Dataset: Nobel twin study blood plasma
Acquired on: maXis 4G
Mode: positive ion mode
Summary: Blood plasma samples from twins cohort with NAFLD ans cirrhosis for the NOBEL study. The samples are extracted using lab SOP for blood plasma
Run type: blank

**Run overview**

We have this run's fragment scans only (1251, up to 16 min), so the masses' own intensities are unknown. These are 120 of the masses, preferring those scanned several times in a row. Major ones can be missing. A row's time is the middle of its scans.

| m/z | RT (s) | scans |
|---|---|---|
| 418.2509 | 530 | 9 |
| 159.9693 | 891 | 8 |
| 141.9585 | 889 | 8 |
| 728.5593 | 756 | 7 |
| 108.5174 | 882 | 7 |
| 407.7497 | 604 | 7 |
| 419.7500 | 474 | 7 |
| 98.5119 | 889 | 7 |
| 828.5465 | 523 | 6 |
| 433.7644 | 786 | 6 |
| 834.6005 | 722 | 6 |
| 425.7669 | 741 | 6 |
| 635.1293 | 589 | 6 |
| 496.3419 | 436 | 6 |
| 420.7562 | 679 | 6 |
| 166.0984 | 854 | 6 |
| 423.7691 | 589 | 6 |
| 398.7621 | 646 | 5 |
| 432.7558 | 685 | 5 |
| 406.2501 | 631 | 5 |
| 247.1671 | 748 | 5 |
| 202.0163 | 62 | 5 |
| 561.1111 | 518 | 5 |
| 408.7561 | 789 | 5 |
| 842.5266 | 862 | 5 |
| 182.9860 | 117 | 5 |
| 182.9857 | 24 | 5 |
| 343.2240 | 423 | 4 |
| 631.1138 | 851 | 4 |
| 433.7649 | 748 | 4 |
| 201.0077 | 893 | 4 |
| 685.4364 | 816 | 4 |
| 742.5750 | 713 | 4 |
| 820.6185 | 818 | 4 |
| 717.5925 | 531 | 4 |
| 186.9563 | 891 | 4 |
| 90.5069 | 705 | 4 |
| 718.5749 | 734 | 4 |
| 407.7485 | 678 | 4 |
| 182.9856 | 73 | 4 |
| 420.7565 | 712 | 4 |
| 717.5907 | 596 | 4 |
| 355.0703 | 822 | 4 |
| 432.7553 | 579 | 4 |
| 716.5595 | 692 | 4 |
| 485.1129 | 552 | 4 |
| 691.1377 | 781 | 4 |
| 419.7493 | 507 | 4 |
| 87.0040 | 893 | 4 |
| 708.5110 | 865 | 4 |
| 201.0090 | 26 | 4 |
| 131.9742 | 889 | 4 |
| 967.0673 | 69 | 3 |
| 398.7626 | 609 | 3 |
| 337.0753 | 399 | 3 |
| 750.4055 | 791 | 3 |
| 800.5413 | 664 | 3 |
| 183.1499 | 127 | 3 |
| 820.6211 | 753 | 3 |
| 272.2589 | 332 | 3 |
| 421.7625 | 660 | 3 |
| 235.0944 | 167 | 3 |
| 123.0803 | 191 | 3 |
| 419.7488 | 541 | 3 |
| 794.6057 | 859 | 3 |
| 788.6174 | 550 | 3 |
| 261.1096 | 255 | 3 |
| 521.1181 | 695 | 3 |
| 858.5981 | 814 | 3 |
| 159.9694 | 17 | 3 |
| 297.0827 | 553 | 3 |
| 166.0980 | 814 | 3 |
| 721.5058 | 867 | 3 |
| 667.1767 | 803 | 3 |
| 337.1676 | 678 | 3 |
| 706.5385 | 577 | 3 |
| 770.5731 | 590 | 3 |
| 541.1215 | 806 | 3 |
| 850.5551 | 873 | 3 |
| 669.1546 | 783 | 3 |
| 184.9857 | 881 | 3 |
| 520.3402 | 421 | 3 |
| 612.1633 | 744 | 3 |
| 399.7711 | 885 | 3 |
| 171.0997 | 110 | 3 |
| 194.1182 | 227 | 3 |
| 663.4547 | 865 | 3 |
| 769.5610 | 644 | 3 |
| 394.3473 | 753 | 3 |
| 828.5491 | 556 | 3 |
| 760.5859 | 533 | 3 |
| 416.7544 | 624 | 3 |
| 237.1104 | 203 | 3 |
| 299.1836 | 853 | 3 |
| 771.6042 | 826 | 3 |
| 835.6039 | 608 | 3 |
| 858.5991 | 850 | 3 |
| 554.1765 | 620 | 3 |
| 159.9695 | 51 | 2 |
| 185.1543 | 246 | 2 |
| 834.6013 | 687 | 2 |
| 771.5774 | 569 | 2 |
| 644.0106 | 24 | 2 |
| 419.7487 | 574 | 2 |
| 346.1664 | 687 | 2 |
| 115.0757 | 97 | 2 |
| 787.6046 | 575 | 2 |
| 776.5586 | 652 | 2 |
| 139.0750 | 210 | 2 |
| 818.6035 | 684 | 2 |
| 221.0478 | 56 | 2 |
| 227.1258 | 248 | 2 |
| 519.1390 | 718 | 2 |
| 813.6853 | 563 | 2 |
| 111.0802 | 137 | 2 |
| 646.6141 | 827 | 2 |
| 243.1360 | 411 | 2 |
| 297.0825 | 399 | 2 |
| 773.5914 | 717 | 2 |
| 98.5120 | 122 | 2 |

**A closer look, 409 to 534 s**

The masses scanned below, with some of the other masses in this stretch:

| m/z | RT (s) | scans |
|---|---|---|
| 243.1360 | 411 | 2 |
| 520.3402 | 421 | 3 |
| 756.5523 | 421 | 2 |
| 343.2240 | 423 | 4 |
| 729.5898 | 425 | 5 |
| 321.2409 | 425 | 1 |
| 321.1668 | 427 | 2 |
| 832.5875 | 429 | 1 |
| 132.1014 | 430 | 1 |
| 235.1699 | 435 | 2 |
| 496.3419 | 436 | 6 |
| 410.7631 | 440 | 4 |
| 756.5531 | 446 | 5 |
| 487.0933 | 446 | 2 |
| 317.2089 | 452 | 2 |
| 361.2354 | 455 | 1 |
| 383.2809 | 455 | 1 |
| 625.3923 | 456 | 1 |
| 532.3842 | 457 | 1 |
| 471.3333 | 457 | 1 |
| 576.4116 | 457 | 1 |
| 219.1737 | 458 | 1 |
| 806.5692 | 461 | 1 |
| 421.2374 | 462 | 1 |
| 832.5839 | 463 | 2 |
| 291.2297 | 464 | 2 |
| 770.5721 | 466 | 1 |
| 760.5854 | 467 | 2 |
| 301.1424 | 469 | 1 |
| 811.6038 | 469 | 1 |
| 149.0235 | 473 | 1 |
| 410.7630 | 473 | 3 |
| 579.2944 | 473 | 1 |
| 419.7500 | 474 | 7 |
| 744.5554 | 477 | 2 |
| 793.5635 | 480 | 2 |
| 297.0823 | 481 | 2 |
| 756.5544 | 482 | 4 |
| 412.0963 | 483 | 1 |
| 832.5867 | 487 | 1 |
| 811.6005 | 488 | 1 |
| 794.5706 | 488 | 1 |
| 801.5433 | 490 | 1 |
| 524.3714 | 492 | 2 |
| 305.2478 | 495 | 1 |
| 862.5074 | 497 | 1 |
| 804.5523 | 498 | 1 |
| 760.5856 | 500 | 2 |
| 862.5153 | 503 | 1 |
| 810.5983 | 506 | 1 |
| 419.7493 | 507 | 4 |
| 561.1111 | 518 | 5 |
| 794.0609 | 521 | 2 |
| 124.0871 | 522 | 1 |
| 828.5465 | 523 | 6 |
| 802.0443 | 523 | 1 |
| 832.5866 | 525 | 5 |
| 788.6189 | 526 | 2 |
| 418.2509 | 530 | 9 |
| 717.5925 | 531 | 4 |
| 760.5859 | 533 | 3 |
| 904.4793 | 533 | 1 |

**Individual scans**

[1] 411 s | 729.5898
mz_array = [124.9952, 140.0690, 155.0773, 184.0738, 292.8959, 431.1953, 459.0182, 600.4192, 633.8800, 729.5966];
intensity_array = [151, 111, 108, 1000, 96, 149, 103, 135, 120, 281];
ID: Fragments are those of a sphingomyelin. Mass fits SM 36:2;O2, C41H81N2O6P, as [M+H]+.

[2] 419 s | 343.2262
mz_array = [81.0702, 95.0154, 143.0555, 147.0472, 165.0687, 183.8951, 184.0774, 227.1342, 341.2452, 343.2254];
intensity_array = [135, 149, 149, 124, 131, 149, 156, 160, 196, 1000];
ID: Tentative composition C22H31O3+. A better scan would help confirm this.

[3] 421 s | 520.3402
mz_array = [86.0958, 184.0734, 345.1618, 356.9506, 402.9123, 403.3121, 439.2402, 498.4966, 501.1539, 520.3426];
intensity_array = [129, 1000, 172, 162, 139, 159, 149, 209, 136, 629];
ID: Likely formula C26H50NO7P ([M+H]+, ion C26H51NO7P+).

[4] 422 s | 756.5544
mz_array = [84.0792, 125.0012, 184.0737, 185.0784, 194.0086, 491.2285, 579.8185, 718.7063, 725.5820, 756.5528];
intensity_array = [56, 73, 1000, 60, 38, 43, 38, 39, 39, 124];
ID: phosphatidylcholine; PC 34:3; C42H78NO8P; [M+H]+.

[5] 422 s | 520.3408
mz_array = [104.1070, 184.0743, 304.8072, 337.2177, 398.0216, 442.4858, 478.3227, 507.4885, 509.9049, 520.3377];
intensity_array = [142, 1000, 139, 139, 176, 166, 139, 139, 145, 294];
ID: LPC 18:2, C26H50NO7P, [M+H]+; lysophosphatidylcholine by its class-specific fragments. Double-bond position and branching are not determined.
Assigned peaks: 104.1070 C5H14NO+; 520.3377 precursor

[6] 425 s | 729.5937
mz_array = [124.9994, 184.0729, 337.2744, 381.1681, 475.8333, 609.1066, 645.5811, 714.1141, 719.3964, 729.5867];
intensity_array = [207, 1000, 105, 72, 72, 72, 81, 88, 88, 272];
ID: [M+H]+ of SM 36:2;O2, C41H81N2O6P (rule-based lipid annotation).
Assigned peaks: 124.9994 C2H6O4P+; 337.2744 C21H37O3+; 729.5867 precursor

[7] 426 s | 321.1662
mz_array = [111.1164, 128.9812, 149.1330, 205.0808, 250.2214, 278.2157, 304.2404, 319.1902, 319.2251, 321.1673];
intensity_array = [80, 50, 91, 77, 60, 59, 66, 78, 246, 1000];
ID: No confident match or formula.

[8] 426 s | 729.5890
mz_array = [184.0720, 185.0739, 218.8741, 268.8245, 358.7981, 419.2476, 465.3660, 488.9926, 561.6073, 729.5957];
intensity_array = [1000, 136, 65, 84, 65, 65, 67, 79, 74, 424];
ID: sphingomyelin; SM 36:2;O2; C41H81N2O6P; [M+H]+. Sum composition; the individual chains are not resolved.
Assigned peaks: 561.6073 C38H77N2+; 729.5957 precursor

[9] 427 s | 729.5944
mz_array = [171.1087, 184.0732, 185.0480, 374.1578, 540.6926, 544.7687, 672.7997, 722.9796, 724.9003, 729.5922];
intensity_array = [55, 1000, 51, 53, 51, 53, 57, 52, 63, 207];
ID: Fragments are those of a sphingomyelin. Mass fits SM 36:2;O2, C41H81N2O6P, as [M+H]+.

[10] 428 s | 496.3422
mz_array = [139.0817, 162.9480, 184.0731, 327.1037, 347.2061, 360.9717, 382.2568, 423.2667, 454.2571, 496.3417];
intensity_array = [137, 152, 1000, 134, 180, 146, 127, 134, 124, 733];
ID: Tentative composition C24H51NO7P+.

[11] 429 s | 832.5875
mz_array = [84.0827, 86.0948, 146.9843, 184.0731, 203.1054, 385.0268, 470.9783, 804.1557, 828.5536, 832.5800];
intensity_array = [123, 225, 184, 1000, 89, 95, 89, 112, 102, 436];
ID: Likely the lipid PC 40:7 (C48H82NO8P, [M+H]+). Estimated probability 0.75.
Assigned peaks: 146.9843 C4H4O4P+; 832.5800 precursor

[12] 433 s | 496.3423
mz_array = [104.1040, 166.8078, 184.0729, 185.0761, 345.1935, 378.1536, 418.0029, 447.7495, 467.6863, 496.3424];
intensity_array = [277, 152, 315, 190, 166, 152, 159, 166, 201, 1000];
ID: Tentative composition C24H51NO7P+. A better scan would help confirm this. Much of the strong signal is not assigned to this ion.

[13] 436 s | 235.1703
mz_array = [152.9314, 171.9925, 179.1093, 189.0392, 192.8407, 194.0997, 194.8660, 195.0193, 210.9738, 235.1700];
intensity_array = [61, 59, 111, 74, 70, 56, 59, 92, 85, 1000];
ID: Tentative composition C15H23O2+. A better scan would help confirm this.

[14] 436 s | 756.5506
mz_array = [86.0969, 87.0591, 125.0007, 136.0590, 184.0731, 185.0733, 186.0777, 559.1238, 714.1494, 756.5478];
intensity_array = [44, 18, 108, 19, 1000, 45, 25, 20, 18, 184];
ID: [M+H]+ of PC 34:3, C42H78NO8P (rule-based lipid annotation).
Assigned peaks: 86.0969 C5H12N+; 125.0007 C2H6O4P+; 756.5478 precursor

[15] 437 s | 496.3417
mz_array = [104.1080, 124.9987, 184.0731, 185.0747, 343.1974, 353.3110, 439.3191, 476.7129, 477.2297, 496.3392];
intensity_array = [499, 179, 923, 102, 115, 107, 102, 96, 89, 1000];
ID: LPC 16:0, C24H50NO7P, [M+H]+; lysophosphatidylcholine by its class-specific fragments.
Assigned peaks: 439.3191 C22H48O6P+ (C2H3NO lost); 496.3392 precursor

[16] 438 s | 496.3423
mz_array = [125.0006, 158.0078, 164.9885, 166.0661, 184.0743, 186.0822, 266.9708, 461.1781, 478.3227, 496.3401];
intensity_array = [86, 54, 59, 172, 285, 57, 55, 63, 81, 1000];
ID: The ion is C24H51NO7P+. A better scan would help confirm this.

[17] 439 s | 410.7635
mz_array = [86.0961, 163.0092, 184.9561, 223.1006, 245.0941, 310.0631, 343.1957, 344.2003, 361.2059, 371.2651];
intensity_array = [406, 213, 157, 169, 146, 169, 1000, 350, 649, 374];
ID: Not annotated.

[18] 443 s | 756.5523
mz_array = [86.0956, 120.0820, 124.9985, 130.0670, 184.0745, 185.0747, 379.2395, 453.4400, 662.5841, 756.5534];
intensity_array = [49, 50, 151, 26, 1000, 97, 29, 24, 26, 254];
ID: Level 3: PC 34:3 | C42H78NO8P | [M+H]+.
Assigned peaks: 86.0956 C5H12N+; 756.5534 precursor

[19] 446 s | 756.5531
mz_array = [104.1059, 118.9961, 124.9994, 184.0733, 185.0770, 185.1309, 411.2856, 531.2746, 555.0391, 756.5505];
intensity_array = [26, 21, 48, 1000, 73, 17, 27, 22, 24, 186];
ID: phosphatidylcholine; PC 34:3; C42H78NO8P; [M+H]+.
Assigned peaks: 124.9994 C2H6O4P+; 756.5505 precursor

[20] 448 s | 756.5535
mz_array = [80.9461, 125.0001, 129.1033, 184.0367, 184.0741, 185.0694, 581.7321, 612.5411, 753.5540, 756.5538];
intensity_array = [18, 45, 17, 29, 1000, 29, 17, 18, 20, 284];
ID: Fragments are those of a phosphatidylcholine. Mass fits PC 34:3, C42H78NO8P, as [M+H]+.
Assigned peaks: 125.0001 C2H6O4P+; 756.5538 precursor

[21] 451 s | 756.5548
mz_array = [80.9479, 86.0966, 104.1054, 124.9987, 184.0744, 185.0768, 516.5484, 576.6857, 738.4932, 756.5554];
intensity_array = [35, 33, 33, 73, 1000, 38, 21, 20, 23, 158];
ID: PC 34:3, C42H78NO8P, [M+H]+; phosphatidylcholine by its class-specific fragments. Sum composition; the individual chains are not resolved.

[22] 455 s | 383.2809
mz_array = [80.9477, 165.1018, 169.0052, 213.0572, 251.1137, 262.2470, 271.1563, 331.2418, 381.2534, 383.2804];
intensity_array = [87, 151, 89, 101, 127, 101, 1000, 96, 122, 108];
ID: Tentative composition C22H39O5+. A better scan would help confirm this.

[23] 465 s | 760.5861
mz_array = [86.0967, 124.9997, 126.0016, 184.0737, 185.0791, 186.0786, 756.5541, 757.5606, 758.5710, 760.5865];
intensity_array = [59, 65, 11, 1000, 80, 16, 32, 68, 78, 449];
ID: Lipid: PC 34:1 (C42H82NO8P, [M+H]+).
Assigned peaks: 86.0967 C5H12N+; 124.9997 C2H6O4P+; 760.5865 precursor

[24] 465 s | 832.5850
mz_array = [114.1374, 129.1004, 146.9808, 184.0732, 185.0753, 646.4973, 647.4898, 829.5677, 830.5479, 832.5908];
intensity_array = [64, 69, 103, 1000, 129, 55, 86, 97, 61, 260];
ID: [M+H]+ of PC 40:7, C48H82NO8P. Estimated probability 0.92.
Assigned peaks: 646.4973 C39H69NO4P+; 832.5908 precursor

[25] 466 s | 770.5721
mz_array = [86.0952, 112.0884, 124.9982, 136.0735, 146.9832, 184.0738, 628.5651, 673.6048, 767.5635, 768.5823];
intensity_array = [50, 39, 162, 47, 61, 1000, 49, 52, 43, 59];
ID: Tentative composition C43H81NO8P+.
Assigned peaks: 146.9832 C4H4O4P+; 628.5651 C41H74NO3+

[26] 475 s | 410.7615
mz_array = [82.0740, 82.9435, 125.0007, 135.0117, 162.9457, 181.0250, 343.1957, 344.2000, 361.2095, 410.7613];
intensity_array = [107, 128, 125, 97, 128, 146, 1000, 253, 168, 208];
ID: Unassigned.

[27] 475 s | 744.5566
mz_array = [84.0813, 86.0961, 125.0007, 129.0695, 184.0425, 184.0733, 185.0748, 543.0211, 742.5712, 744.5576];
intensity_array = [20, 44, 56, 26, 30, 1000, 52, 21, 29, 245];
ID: The ion is C41H79NO8P+. Estimated probability 1.00. Likely class: Glycerophospholipids.
Assigned peaks: 86.0961 C5H12N+; 125.0007 C2H6O4P+; 744.5576 precursor

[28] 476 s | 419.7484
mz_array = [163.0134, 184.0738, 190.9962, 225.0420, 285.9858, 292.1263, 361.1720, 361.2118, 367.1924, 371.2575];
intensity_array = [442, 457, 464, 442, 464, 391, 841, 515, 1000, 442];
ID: No annotation.

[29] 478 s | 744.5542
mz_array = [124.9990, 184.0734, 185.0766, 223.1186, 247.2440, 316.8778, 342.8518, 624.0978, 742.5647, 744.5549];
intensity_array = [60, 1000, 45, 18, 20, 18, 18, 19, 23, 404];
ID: The ion is C41H79NO8P+. Estimated probability 1.00. Likely class: Glycerophospholipids.
Assigned peaks: 124.9990 C2H6O4P+; 744.5549 precursor

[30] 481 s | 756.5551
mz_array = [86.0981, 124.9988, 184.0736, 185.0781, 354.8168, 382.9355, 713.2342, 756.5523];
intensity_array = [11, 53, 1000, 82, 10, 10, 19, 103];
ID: Lipid: PC 34:3 (C42H78NO8P, [M+H]+).

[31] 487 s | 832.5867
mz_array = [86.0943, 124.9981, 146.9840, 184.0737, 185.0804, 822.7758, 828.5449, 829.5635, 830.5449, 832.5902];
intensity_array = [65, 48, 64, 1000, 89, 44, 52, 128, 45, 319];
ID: Likely formula C48H82NO8P ([M+H]+, ion C48H83NO8P+). Estimated probability 0.98. Likely class: Glycerophospholipids.
Assigned peaks: 146.9840 C4H4O4P+; 185.0804 C9H13O4+; 832.5902 precursor

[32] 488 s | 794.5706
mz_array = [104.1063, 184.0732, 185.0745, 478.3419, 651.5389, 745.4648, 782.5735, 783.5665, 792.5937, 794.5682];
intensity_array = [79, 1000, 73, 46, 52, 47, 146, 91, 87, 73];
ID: The ion is C45H81NO8P+. Estimated probability 1.00. Likely class: Glycerophospholipids.
Assigned peaks: 104.1063 C5H14NO+; 794.5682 precursor

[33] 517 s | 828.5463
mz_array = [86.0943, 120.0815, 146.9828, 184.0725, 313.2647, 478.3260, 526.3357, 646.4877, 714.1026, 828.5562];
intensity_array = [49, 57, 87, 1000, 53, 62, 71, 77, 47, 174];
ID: Tentative composition C46H80NNaO8P+. Estimated probability 0.77. Likely class: Glycerophospholipids. A better scan would help confirm this.
Assigned peaks: 120.0815 C8H10N+; 478.3260 C22H50NNaO6P+; 828.5562 precursor

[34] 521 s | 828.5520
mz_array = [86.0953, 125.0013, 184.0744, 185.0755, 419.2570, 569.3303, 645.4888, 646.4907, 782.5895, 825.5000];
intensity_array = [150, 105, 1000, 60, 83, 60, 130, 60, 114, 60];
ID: Tentative composition C48H79NO8P+.

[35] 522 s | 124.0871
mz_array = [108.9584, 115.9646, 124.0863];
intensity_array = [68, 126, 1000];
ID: Tentative composition C6H10N3+. A better scan would help confirm this.

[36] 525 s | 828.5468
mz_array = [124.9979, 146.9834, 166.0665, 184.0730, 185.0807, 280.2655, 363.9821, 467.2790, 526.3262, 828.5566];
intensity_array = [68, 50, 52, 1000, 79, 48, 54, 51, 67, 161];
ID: Tentative composition C46H80NNaO8P+. A better scan would help confirm this. Estimated probability 0.76.
Assigned peaks: 146.9834 C4H4O4P+; 185.0807 C9H13O4+; 828.5566 precursor

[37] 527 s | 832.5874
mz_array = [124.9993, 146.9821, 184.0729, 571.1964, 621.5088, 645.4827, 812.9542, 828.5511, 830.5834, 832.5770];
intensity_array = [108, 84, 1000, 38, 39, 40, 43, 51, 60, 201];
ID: Likely formula C48H82NO8P ([M+H]+, ion C48H83NO8P+). Estimated probability 0.97.
Assigned peaks: 124.9993 C2H6O4P+; 645.4827 C36H70O7P+; 832.5770 precursor

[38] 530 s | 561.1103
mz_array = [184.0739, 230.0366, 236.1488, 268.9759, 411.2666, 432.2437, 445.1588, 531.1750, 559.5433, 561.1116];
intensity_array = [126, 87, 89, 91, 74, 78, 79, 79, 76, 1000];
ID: No annotation.

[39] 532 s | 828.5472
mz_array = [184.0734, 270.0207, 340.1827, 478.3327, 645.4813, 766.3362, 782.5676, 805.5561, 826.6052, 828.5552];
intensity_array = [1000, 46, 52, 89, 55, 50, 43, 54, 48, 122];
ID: Tentative composition C46H80NNaO8P+. Estimated probability 0.83. Likely class: Glycerophospholipids. A better scan would help confirm this.
Assigned peaks: 478.3327 C31H44NO3+; 828.5552 precursor

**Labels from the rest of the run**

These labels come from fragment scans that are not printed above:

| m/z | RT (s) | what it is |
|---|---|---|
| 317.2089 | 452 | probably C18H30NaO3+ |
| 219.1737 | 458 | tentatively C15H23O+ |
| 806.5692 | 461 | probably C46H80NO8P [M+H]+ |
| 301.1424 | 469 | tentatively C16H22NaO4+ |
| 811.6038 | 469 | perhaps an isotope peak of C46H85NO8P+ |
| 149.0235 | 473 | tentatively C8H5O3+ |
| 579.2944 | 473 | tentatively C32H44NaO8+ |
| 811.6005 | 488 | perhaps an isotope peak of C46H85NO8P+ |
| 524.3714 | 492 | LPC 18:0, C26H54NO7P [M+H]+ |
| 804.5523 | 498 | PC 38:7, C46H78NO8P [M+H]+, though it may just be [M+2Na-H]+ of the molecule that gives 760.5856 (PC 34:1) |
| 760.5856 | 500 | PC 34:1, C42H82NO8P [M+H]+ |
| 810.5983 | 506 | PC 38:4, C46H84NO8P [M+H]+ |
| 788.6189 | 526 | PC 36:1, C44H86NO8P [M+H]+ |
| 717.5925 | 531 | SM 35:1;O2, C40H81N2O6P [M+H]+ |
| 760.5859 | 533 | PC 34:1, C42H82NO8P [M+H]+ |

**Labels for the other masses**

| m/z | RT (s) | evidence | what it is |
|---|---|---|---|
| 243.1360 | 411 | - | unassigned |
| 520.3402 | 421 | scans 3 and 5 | LPC 18:2, C26H50NO7P [M+H]+ |
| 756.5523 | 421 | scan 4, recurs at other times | PC 34:3, C42H78NO8P [M+H]+ (perhaps background, or a peak's tail) |
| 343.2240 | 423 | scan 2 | tentatively C22H31O3+ |
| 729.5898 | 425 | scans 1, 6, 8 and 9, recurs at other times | SM 36:2;O2, C41H81N2O6P [M+H]+ (perhaps background, or a peak's tail) |
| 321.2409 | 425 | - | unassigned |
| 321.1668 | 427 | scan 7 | unassigned |
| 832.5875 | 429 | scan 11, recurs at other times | likely PC 40:7, C48H82NO8P [M+H]+ (perhaps background, or a peak's tail) |
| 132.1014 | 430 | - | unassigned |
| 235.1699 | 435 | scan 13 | tentatively C15H23O2+ |
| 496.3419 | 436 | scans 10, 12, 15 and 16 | LPC 16:0, C24H50NO7P [M+H]+ |
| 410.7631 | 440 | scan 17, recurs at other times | unassigned (perhaps background, or a peak's tail) |
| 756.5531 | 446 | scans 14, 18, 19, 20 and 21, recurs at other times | PC 34:3, C42H78NO8P [M+H]+ (perhaps background, or a peak's tail) |
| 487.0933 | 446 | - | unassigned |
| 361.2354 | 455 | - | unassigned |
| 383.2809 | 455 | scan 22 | tentatively C22H39O5+ |
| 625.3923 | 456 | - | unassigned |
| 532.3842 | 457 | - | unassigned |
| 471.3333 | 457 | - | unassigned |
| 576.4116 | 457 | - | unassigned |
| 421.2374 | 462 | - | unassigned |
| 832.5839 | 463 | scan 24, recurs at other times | PC 40:7, C48H82NO8P [M+H]+ (perhaps background, or a peak's tail) |
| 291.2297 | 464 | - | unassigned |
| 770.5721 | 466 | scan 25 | tentatively C43H81NO8P+ |
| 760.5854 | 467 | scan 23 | PC 34:1, C42H82NO8P [M+H]+ |
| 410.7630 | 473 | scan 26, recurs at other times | unassigned (perhaps background, or a peak's tail) |
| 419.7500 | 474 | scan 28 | unassigned |
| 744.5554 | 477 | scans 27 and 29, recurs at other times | C41H79NO8P+ (perhaps background, or a peak's tail) |
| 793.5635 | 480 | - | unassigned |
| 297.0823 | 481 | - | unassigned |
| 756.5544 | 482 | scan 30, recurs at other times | PC 34:3, C42H78NO8P [M+H]+ (perhaps background, or a peak's tail) |
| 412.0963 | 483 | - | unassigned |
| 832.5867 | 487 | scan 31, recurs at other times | probably C48H82NO8P [M+H]+ (perhaps background, or a peak's tail) |
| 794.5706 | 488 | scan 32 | C45H81NO8P+ |
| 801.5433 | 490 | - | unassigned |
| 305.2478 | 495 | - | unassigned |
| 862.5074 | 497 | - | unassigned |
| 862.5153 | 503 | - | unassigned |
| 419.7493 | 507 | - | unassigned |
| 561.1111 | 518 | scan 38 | unassigned |
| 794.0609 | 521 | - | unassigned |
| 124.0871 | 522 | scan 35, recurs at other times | tentatively C6H10N3+ (perhaps background, or a peak's tail) |
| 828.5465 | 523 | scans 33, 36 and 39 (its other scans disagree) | tentatively C46H80NNaO8P+ |
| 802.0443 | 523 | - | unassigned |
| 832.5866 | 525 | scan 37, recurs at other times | probably C48H82NO8P [M+H]+ (perhaps background, or a peak's tail) |
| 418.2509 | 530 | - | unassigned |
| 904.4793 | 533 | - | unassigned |